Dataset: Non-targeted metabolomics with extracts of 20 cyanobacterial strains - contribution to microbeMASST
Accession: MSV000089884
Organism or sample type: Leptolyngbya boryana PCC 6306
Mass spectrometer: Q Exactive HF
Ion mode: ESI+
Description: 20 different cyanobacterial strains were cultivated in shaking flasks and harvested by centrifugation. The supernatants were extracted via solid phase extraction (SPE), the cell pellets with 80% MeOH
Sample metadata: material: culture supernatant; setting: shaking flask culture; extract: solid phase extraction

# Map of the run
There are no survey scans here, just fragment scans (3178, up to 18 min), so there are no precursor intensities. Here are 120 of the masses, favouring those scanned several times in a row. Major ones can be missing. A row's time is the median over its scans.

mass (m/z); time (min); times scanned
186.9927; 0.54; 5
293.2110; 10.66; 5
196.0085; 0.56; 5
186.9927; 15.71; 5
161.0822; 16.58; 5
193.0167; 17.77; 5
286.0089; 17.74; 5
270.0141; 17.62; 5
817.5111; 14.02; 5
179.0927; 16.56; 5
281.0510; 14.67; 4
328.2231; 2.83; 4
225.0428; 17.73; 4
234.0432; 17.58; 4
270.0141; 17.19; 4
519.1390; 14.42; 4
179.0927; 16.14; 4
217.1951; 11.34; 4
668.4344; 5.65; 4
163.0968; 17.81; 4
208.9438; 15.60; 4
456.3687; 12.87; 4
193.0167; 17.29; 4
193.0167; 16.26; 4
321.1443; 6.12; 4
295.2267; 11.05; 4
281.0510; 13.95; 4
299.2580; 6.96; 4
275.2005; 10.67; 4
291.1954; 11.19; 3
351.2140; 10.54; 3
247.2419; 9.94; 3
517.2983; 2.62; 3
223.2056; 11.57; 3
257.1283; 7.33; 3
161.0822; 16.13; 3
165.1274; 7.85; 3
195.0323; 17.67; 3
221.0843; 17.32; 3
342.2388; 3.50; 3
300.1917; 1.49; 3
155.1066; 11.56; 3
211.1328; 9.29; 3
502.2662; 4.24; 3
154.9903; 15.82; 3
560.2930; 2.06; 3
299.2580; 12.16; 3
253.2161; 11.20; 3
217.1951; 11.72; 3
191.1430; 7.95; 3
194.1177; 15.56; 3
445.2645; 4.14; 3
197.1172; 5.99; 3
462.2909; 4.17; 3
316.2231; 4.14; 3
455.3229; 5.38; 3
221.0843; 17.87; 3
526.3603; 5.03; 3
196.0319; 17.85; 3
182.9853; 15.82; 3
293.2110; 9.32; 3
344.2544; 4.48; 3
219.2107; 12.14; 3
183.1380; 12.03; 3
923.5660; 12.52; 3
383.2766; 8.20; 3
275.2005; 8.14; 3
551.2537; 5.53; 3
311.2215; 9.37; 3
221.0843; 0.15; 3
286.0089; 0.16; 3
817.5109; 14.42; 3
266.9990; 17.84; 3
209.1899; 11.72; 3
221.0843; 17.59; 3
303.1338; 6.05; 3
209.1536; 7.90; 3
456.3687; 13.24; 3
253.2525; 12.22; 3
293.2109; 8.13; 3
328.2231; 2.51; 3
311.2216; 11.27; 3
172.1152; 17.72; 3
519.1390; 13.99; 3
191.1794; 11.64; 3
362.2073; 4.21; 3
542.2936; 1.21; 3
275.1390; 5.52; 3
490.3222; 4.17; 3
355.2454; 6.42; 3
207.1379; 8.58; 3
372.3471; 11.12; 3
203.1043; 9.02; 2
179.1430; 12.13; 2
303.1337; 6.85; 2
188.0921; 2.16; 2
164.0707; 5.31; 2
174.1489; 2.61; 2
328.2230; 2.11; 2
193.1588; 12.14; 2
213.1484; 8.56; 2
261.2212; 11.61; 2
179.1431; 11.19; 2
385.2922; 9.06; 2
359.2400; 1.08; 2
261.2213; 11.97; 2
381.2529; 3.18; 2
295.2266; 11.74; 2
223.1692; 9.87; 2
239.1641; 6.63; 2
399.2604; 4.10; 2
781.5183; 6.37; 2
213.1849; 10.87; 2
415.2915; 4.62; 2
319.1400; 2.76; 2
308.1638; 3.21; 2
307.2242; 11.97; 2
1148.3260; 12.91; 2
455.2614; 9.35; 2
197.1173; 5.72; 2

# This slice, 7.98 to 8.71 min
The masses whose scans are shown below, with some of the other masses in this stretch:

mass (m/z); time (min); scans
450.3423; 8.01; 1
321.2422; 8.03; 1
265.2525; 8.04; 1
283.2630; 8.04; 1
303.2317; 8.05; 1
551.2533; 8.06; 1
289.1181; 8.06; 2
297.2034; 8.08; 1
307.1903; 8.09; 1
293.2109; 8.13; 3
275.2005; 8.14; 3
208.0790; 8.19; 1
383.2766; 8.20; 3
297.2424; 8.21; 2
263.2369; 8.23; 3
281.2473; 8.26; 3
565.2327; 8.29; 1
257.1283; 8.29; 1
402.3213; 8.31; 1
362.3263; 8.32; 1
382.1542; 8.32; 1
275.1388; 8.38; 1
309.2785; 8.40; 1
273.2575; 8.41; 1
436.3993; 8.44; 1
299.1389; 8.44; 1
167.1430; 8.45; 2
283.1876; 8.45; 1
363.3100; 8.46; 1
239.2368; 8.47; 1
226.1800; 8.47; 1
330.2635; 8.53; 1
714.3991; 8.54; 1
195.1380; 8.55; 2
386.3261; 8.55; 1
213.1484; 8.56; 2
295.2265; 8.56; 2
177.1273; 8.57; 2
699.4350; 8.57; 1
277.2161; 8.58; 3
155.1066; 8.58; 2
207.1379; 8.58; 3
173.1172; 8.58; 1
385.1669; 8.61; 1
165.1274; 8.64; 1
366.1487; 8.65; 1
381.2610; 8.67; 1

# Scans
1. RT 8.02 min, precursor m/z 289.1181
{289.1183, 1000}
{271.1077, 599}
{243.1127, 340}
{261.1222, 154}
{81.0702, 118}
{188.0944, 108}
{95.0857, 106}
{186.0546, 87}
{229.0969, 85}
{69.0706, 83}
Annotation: Likely formula C15H16N2O4 ([M+H]+, ion C15H17N2O4+).
Fragment ions: m/z 69.0706 C5H9+; m/z 81.0702 C6H9+; m/z 95.0857 C7H11+; m/z 186.0546 C11H8NO2+; m/z 188.0944 C11H12N2O+•; m/z 229.0969 C13H13N2O2+ (C2H4O2 lost); m/z 243.1127 C14H15N2O2+ (CH2O2 lost); m/z 271.1077 C15H15N2O3+ (H2O lost); m/z 289.1183 C15H17N2O4+ (precursor)

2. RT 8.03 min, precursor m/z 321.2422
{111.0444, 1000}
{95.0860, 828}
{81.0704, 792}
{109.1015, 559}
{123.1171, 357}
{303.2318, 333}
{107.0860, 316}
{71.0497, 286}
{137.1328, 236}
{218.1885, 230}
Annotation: The ion is C20H33O3+.
Fragment ions: m/z 71.0497 C4H7O+; m/z 81.0704 C6H9+; m/z 95.0860 C7H11+; m/z 107.0860 C8H11+; m/z 109.1015 C8H13+; m/z 111.0444 C6H7O2+; m/z 123.1171 C9H15+; m/z 137.1328 C10H17+; m/z 303.2318 C20H31O2+ (H2O lost)

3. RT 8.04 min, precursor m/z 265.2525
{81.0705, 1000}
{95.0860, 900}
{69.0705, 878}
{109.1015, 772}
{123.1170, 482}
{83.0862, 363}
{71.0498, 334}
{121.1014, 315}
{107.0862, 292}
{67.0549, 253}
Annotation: The ion is C18H33O+.
Fragment ions: m/z 67.0549 C5H7+; m/z 69.0705 C5H9+; m/z 71.0498 C4H7O+; m/z 81.0705 C6H9+; m/z 83.0862 C6H11+; m/z 95.0860 C7H11+; m/z 107.0862 C8H11+; m/z 109.1015 C8H13+; m/z 121.1014 C9H13+; m/z 123.1170 C9H15+

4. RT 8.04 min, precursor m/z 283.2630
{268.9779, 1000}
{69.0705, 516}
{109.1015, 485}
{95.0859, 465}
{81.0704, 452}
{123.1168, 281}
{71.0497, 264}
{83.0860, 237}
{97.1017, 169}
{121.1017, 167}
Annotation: Likely formula C18H34O2 ([M+H]+, ion C18H35O2+).
Fragment ions: m/z 69.0705 C5H9+; m/z 71.0497 C4H7O+; m/z 81.0704 C6H9+; m/z 83.0860 C6H11+; m/z 95.0859 C7H11+; m/z 97.1017 C7H13+; m/z 109.1015 C8H13+; m/z 121.1017 C9H13+; m/z 123.1168 C9H15+

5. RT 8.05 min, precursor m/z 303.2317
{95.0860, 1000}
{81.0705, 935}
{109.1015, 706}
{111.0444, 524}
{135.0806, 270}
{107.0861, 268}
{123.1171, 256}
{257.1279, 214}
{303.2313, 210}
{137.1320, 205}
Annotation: The ion is C20H31O2+.
Fragment ions: m/z 81.0705 C6H9+; m/z 95.0860 C7H11+; m/z 107.0861 C8H11+; m/z 109.1015 C8H13+; m/z 111.0444 C6H7O2+; m/z 123.1171 C9H15+; m/z 135.0806 C9H11O+; m/z 137.1320 C10H17+; m/z 303.2313 C20H31O2+ (precursor)

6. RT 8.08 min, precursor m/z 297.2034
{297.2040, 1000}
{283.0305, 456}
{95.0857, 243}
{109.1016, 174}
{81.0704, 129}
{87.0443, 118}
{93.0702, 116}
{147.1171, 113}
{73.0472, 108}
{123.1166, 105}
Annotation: Small ions: 95.0857 C7H11+, 93.0702 C7H9+, 87.0443 C4H7O2+, 81.0704 C6H9+.

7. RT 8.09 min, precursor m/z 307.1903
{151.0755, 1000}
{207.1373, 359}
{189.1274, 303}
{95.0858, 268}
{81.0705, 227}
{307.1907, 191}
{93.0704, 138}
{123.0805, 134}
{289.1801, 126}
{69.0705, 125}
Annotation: The ion is C18H27O4+.
Fragment ions: m/z 69.0705 C5H9+; m/z 81.0705 C6H9+; m/z 93.0704 C7H9+; m/z 95.0858 C7H11+; m/z 123.0805 C8H11O+; m/z 151.0755 C9H11O2+; m/z 189.1274 C13H17O+; m/z 289.1801 C18H25O3+ (H2O lost); m/z 307.1907 C18H27O4+ (precursor)

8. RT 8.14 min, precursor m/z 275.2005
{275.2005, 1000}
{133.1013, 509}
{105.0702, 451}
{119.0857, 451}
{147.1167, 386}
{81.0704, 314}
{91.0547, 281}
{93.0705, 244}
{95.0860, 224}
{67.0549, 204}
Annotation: The ion is C18H27O2+.
Fragment ions: m/z 67.0549 C5H7+; m/z 81.0704 C6H9+; m/z 91.0547 C7H7+; m/z 93.0705 C7H9+; m/z 95.0860 C7H11+; m/z 105.0702 C8H9+; m/z 119.0857 C9H11+; m/z 133.1013 C10H13+; m/z 147.1167 C11H15+; m/z 275.2005 C18H27O2+ (precursor)

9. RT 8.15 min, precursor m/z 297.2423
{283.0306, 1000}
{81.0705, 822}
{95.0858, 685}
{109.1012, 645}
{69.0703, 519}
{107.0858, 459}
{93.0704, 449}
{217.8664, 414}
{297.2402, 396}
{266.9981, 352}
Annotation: The ion is C18H33O3+.
Fragment ions: m/z 69.0703 C5H9+; m/z 81.0705 C6H9+; m/z 93.0704 C7H9+; m/z 95.0858 C7H11+; m/z 107.0858 C8H11+; m/z 109.1012 C8H13+; m/z 297.2402 C18H33O3+ (precursor)

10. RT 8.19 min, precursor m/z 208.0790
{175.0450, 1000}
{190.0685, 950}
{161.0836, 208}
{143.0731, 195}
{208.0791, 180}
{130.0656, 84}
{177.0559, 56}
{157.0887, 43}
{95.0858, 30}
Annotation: Likely formula C11H13NOS ([M+H]+, ion C11H14NOS+). Class: Indoles and derivatives.
Ranked candidates for C11H13NOS [M+H]+: 0.12 CSc1ccc2[nH]cc(CCO)c2c1 (in silico); 0.04 CSc1cccc2[nH]cc(CCO)c12 (in silico); 0.84 none of these
Fragment ions: m/z 130.0656 C9H8N+ (C2H6OS lost); m/z 143.0731 C10H9N+•; m/z 161.0836 C10H11NO+•; m/z 175.0450 C10H9NS+•; m/z 190.0685 C11H12NS+ (H2O lost); m/z 208.0791 C11H14NOS+ (precursor)

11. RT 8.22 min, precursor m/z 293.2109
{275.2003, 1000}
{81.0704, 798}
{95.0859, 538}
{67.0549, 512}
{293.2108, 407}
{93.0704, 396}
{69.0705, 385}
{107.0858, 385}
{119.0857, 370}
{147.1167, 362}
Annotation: The ion is C18H29O3+.
Fragment ions: m/z 67.0549 C5H7+; m/z 69.0705 C5H9+; m/z 81.0704 C6H9+; m/z 93.0704 C7H9+; m/z 95.0859 C7H11+; m/z 107.0858 C8H11+; m/z 119.0857 C9H11+; m/z 147.1167 C11H15+; m/z 293.2108 C18H29O3+ (precursor)

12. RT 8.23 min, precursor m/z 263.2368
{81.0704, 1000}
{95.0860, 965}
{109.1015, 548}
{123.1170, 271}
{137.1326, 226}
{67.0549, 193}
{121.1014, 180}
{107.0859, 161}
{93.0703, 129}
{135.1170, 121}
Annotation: The ion is C18H31O+.
Fragment ions: m/z 67.0549 C5H7+; m/z 81.0704 C6H9+; m/z 93.0703 C7H9+; m/z 95.0860 C7H11+; m/z 107.0859 C8H11+; m/z 109.1015 C8H13+; m/z 121.1014 C9H13+; m/z 123.1170 C9H15+; m/z 135.1170 C10H15+; m/z 137.1326 C10H17+

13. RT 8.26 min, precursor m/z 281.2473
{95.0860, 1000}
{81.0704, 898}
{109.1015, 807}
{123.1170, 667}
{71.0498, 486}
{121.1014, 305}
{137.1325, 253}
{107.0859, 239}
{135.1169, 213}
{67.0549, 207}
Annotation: The ion is C18H33O2+.
Fragment ions: m/z 67.0549 C5H7+; m/z 71.0498 C4H7O+; m/z 81.0704 C6H9+; m/z 95.0860 C7H11+; m/z 107.0859 C8H11+; m/z 109.1015 C8H13+; m/z 121.1014 C9H13+; m/z 123.1170 C9H15+; m/z 135.1169 C10H15+; m/z 137.1325 C10H17+

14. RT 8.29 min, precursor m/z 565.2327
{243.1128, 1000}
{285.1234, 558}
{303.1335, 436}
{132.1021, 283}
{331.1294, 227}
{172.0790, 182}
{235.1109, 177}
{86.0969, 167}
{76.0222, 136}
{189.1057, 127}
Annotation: Ranked ion formulas (unconfirmed): C26H37N4O8S+ 0.12. Small ions: 132.1021 C6H14NO2+, 86.0969 C5H12N+.

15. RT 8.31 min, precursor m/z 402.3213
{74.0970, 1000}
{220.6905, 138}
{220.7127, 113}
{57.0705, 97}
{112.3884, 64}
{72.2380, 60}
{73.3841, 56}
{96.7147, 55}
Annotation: Tentative composition C22H44NO5+.
Fragment ions: m/z 57.0705 C4H9+; m/z 74.0970 C4H12N+

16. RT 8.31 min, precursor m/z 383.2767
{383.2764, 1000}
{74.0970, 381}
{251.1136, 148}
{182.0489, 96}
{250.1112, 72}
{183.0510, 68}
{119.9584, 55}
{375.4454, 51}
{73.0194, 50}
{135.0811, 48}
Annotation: Small ions: 135.0811 C9H11O+, 74.0970 C4H12N+.

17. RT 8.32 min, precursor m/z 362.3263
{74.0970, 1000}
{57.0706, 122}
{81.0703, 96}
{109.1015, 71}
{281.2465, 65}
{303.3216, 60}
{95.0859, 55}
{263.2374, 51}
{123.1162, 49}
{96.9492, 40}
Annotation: Tentative composition C20H44NO4+.
Fragment ions: m/z 57.0706 C4H9+; m/z 74.0970 C4H12N+; m/z 81.0703 C6H9+; m/z 95.0859 C7H11+; m/z 109.1015 C8H13+; m/z 123.1162 C9H15+; m/z 263.2374 C18H31O+

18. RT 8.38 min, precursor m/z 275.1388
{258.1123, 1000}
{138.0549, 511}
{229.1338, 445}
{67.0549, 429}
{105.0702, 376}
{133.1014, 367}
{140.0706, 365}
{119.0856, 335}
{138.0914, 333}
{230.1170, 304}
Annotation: The ion is C15H19N2O3+.
Fragment ions: m/z 67.0549 C5H7+; m/z 105.0702 C8H9+; m/z 119.0856 C9H11+; m/z 133.1014 C10H13+; m/z 138.0549 C7H8NO2+; m/z 138.0914 C8H12NO+; m/z 140.0706 C7H10NO2+; m/z 229.1338 C14H17N2O+ (CH2O2 lost); m/z 258.1123 C15H16NO3+ (NH3 lost)

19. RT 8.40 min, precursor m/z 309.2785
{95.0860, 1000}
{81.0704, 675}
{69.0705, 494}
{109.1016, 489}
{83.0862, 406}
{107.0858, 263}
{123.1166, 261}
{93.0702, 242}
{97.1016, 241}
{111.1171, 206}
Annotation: The ion is C20H37O2+.
Fragment ions: m/z 69.0705 C5H9+; m/z 81.0704 C6H9+; m/z 83.0862 C6H11+; m/z 93.0702 C7H9+; m/z 95.0860 C7H11+; m/z 97.1016 C7H13+; m/z 107.0858 C8H11+; m/z 109.1016 C8H13+; m/z 111.1171 C8H15+; m/z 123.1166 C9H15+

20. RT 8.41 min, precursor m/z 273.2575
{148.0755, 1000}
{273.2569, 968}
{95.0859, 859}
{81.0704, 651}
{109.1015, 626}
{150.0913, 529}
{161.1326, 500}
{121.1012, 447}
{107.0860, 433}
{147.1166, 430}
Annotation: Small ions: 161.1326 C12H17+, 121.1012 C9H13+, 109.1015 C8H13+, 107.0860 C8H11+, 95.0859 C7H11+, 81.0704 C6H9+.

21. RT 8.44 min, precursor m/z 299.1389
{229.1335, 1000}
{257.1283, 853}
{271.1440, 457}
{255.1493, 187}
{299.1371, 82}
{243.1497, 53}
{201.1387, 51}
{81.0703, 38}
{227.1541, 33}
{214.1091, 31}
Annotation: The ion is C17H19N2O3+.
Fragment ions: m/z 201.1387 C13H17N2+ (C4H2O3 lost); m/z 229.1335 C14H17N2O+ (C3H2O2 lost); m/z 243.1497 C15H19N2O+ (C2O2 lost); m/z 255.1493 C16H19N2O+ (CO2 lost); m/z 257.1283 C15H17N2O2+ (C2H2O lost); m/z 271.1440 C16H19N2O2+ (CO lost); m/z 299.1371 C17H19N2O3+ (precursor)

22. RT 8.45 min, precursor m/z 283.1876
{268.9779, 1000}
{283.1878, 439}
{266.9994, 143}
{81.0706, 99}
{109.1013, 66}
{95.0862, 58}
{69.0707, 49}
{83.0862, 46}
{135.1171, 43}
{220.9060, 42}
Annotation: Small ions: 81.0706 C6H9+.

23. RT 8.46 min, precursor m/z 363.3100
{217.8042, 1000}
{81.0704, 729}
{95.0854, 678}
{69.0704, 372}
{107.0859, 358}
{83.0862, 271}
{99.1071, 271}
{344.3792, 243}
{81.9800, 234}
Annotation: Tentative composition C20H43O5+. This spectrum alone may not be enough to confirm it.
Fragment ions: m/z 69.0704 C5H9+; m/z 81.0704 C6H9+; m/z 83.0862 C6H11+; m/z 95.0854 C7H11+; m/z 107.0859 C8H11+

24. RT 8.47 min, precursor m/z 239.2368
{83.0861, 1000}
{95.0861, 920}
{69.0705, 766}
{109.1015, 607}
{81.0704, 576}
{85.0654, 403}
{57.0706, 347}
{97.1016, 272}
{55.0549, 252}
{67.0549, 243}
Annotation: The ion is C16H31O+.
Fragment ions: m/z 55.0549 C4H7+; m/z 57.0706 C4H9+; m/z 67.0549 C5H7+; m/z 69.0705 C5H9+; m/z 81.0704 C6H9+; m/z 83.0861 C6H11+; m/z 85.0654 C5H9O+; m/z 95.0861 C7H11+; m/z 97.1016 C7H13+; m/z 109.1015 C8H13+

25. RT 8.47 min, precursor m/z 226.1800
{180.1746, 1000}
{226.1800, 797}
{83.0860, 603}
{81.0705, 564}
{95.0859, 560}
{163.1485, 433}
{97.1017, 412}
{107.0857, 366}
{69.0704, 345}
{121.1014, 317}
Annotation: The ion is C13H24NO2+.
Ranked candidates: 0.09 13-amino-13-oxotridecanoic acid, NC(=O)CCCCCCCCCCCC(=O)O as [M+H-H2O]+ (in silico); 0.03 azacyclotetradecane-2,14-dione, O=C1CCCCCCCCCCCC(=O)N1 as [M+H]+; 0.03 12-(methylamino)-12-oxododecanoic acid, CNC(=O)CCCCCCCCCCC(=O)O as [M+H-H2O]+; 0.85 none of these
Fragment ions: m/z 69.0704 C5H9+; m/z 81.0705 C6H9+; m/z 83.0860 C6H11+; m/z 95.0859 C7H11+; m/z 97.1017 C7H13+; m/z 107.0857 C8H11+; m/z 121.1014 C9H13+; m/z 163.1485 C12H19+ (CH5NO2 lost); m/z 180.1746 C12H22N+ (CH2O2 lost); m/z 226.1800 C13H24NO2+ (precursor)

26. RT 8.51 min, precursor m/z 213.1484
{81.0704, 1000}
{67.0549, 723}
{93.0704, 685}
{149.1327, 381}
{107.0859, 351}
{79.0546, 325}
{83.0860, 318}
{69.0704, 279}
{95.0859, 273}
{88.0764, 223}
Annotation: The ion is C12H21O3+.
Ranked candidates for C12H22O4 [M+H-H2O]+: 0.13 Dodecanedioic acid, O=C(O)CCCCCCCCCCC(=O)O; 0.87 none of these
Fragment ions: m/z 67.0549 C5H7+; m/z 69.0704 C5H9+; m/z 79.0546 C6H7+; m/z 81.0704 C6H9+; m/z 83.0860 C6H11+; m/z 93.0704 C7H9+; m/z 95.0859 C7H11+; m/z 107.0859 C8H11+; m/z 149.1327 C11H17+ (CH2O2 + H2O lost)

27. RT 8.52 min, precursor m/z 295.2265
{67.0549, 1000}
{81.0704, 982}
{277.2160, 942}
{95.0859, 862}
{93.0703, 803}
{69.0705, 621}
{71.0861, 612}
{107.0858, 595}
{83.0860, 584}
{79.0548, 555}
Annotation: The ion is C18H31O3+.
Fragment ions: m/z 67.0549 C5H7+; m/z 69.0705 C5H9+; m/z 71.0861 C5H11+; m/z 79.0548 C6H7+; m/z 81.0704 C6H9+; m/z 83.0860 C6H11+; m/z 93.0703 C7H9+; m/z 95.0859 C7H11+; m/z 107.0858 C8H11+

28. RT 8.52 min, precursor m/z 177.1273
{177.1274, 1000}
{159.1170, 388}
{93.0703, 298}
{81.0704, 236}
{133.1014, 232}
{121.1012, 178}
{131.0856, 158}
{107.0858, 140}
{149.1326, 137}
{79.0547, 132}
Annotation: The ion is C12H17O+.
Fragment ions: m/z 79.0547 C6H7+ (C6H10O lost); m/z 81.0704 C6H9+ (C6H8O lost); m/z 93.0703 C7H9+ (C5H8O lost); m/z 107.0858 C8H11+ (C4H6O lost); m/z 121.1012 C9H13+ (C3H4O lost); m/z 131.0856 C10H11+ (C2H6O lost); m/z 133.1014 C10H13+ (C2H4O lost); m/z 149.1326 C11H17+ (CO lost); m/z 159.1170 C12H15+ (H2O lost); m/z 177.1274 C12H17O+ (precursor)

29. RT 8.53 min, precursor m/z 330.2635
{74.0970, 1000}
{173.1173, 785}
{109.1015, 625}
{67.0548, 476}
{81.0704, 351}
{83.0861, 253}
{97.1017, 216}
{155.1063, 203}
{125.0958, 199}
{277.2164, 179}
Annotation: The ion is C18H36NO4+.
Fragment ions: m/z 67.0548 C5H7+; m/z 81.0704 C6H9+; m/z 83.0861 C6H11+; m/z 97.1017 C7H13+; m/z 109.1015 C8H13+; m/z 125.0958 C8H13O+; m/z 155.1063 C9H15O2+; m/z 173.1173 C9H17O3+; m/z 277.2164 C18H29O2+ (2 H2O + NH3 lost)

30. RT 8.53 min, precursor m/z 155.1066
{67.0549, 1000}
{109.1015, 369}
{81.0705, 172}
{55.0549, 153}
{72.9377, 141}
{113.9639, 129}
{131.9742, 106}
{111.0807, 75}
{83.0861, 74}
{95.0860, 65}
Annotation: The ion is C9H15O2+.
Fragment ions: m/z 55.0549 C4H7+; m/z 67.0549 C5H7+ (C4H8O2 lost); m/z 81.0705 C6H9+ (C3H6O2 lost); m/z 83.0861 C6H11+ (C3H4O2 lost); m/z 95.0860 C7H11+ (C2H4O2 lost); m/z 109.1015 C8H13+ (CH2O2 lost); m/z 111.0807 C7H11O+ (C2H4O lost)

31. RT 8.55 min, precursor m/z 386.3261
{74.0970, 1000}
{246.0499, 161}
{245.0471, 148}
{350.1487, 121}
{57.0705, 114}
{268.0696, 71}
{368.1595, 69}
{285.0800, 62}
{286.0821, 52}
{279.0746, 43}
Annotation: The ion is C22H44NO4+.
Fragment ions: m/z 57.0705 C4H9+; m/z 74.0970 C4H12N+

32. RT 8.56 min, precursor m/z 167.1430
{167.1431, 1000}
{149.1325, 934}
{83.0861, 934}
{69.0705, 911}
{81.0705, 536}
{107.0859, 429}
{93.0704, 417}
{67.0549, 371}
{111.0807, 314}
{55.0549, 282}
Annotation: The ion is C11H19O+.
Fragment ions: m/z 55.0549 C4H7+; m/z 67.0549 C5H7+; m/z 69.0705 C5H9+ (C6H10O lost); m/z 81.0705 C6H9+ (C5H10O lost); m/z 83.0861 C6H11+ (C5H8O lost); m/z 93.0704 C7H9+ (C4H10O lost); m/z 107.0859 C8H11+ (C3H8O lost); m/z 111.0807 C7H11O+ (C4H8 lost); m/z 149.1325 C11H17+ (H2O lost); m/z 167.1431 C11H19O+ (precursor)

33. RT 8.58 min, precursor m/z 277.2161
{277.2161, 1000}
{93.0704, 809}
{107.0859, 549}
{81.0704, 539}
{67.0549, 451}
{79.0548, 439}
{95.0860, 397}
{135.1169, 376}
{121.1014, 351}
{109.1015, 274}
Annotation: The ion is C18H29O2+.
Fragment ions: m/z 67.0549 C5H7+; m/z 79.0548 C6H7+; m/z 81.0704 C6H9+; m/z 93.0704 C7H9+; m/z 95.0860 C7H11+; m/z 107.0859 C8H11+; m/z 109.1015 C8H13+; m/z 121.1014 C9H13+; m/z 135.1169 C10H15+; m/z 277.2161 C18H29O2+ (precursor)

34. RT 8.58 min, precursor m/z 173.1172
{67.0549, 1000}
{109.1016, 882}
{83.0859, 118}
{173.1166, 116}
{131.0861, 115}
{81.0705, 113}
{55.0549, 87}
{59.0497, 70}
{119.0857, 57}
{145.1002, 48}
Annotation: Likely formula C9H16O3 ([M+H]+, ion C9H17O3+).
Ranked candidates for C9H16O3 [M+H]+: 0.14 FA 9:1+1O, O=CCCCCCCCC(=O)O; 0.86 none of these
Fragment ions: m/z 55.0549 C4H7+; m/z 59.0497 C3H7O+; m/z 67.0549 C5H7+; m/z 81.0705 C6H9+ (C3H8O3 lost); m/z 83.0859 C6H11+ (C3H6O3 lost); m/z 109.1016 C8H13+ (CH2O2 + H2O lost); m/z 119.0857 C9H11+ (3 H2O lost); m/z 173.1166 C9H17O3+ (precursor)

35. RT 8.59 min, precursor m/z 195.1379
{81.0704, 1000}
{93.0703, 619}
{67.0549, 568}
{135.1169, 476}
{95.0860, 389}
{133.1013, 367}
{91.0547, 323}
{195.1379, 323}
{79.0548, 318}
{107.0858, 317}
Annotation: The ion is C12H19O2+.
Fragment ions: m/z 67.0549 C5H7+; m/z 79.0548 C6H7+; m/z 81.0704 C6H9+; m/z 91.0547 C7H7+; m/z 93.0703 C7H9+; m/z 95.0860 C7H11+; m/z 107.0858 C8H11+ (C4H8O2 lost); m/z 133.1013 C10H13+ (C2H6O2 lost); m/z 135.1169 C10H15+ (C2H4O2 lost); m/z 195.1379 C12H19O2+ (precursor)

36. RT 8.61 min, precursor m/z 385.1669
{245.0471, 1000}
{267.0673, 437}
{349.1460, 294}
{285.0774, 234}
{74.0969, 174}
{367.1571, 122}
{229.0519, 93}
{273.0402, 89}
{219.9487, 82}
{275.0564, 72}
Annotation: Ranked ion formulas (unconfirmed): C23H21N4O2+ 0.36. Neutral losses: H2O to 367.1571, 2 H2O to 349.1460. Small ions: 74.0969 C4H12N+.

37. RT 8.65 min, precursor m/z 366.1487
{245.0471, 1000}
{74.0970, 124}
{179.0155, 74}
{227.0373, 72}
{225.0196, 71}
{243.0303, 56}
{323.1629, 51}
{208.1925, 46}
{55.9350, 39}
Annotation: Ranked ion formulas (unconfirmed): C25H20NO2+ 0.67; C17H24N3O4S+ 0.12. Small ions: 74.0970 C4H12N+.

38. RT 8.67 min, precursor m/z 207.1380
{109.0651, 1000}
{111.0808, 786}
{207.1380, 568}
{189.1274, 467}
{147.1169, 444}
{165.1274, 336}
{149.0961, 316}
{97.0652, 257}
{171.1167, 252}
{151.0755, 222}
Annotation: The ion is C13H19O2+.
Ranked candidates for C13H18O2 [M+H]+: 0.06 4-Oxo-b-ionone, CC(=O)C=CC1=C(C)C(=O)CCC1(C)C; 0.04 CC1=CCC2(O1)C(C)=CC(=O)CC2(C)C; 0.04 3,5,5-trimethyl-4-[(E)-3-oxobut-1-enyl]cyclohex-3-en-1-one, CC(=O)C=CC1=C(C)CC(=O)CC1(C)C; 0.86 none of these
Fragment ions: m/z 97.0652 C6H9O+; m/z 109.0651 C7H9O+ (C6H10O lost); m/z 111.0808 C7H11O+ (C6H8O lost); m/z 147.1169 C11H15+ (C2H4O2 lost); m/z 149.0961 C10H13O+ (C3H6O lost); m/z 151.0755 C9H11O2+ (C4H8 lost); m/z 165.1274 C11H17O+ (C2H2O lost); m/z 171.1167 C13H15+ (2 H2O lost); m/z 189.1274 C13H17O+ (H2O lost); m/z 207.1380 C13H19O2+ (precursor)

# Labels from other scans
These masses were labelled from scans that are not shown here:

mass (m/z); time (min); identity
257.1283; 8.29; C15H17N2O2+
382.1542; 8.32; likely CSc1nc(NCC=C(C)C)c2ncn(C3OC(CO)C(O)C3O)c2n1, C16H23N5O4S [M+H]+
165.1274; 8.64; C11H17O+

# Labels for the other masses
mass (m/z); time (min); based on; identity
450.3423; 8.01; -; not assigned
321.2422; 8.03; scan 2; C20H33O3+
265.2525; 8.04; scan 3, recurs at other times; C18H33O+ (perhaps background, or a peak's tail)
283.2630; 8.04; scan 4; probably C18H34O2 [M+H]+
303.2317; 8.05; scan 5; C20H31O2+
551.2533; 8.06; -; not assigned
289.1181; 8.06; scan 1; probably C15H16N2O4 [M+H]+
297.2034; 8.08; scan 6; not assigned
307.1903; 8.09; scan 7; C18H27O4+
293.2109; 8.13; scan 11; C18H29O3+
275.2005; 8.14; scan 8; C18H27O2+
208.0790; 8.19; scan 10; probably C11H13NOS [M+H]+
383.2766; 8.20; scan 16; not assigned
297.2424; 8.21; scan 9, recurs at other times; C18H33O3+ (perhaps background, or a peak's tail)
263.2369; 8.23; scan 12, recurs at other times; C18H31O+ (perhaps background, or a peak's tail)
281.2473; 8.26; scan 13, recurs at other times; C18H33O2+ (perhaps background, or a peak's tail)
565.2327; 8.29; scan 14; not assigned
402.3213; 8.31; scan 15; tentatively C22H44NO5+
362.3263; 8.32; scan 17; tentatively C20H44NO4+
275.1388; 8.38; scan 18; C15H19N2O3+
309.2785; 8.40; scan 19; C20H37O2+
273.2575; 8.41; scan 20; not assigned
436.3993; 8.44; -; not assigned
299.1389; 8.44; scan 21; C17H19N2O3+
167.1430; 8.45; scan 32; C11H19O+
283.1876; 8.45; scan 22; not assigned
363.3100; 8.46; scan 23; tentatively C20H43O5+
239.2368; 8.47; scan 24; C16H31O+
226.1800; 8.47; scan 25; C13H24NO2+
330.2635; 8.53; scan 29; C18H36NO4+
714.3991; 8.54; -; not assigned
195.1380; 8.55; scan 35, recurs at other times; C12H19O2+ (perhaps background, or a peak's tail)
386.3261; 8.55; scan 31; C22H44NO4+
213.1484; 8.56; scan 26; C12H21O3+
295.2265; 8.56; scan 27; C18H31O3+
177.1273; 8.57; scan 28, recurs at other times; C12H17O+ (perhaps background, or a peak's tail)
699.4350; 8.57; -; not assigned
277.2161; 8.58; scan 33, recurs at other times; C18H29O2+ (perhaps background, or a peak's tail)
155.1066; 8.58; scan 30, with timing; probably [M+H-H2O]+ of the molecule that gives 173.1172 (C9H16O3)
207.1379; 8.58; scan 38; C13H19O2+
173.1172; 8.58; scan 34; probably C9H16O3 [M+H]+
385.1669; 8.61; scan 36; not assigned
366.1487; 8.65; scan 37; not assigned
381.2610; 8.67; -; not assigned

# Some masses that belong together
- At 8.58 min, 2 masses probably come from one molecule, C9H16O3: 173.1172 [M+H]+ and 155.1066 [M+H-H2O]+.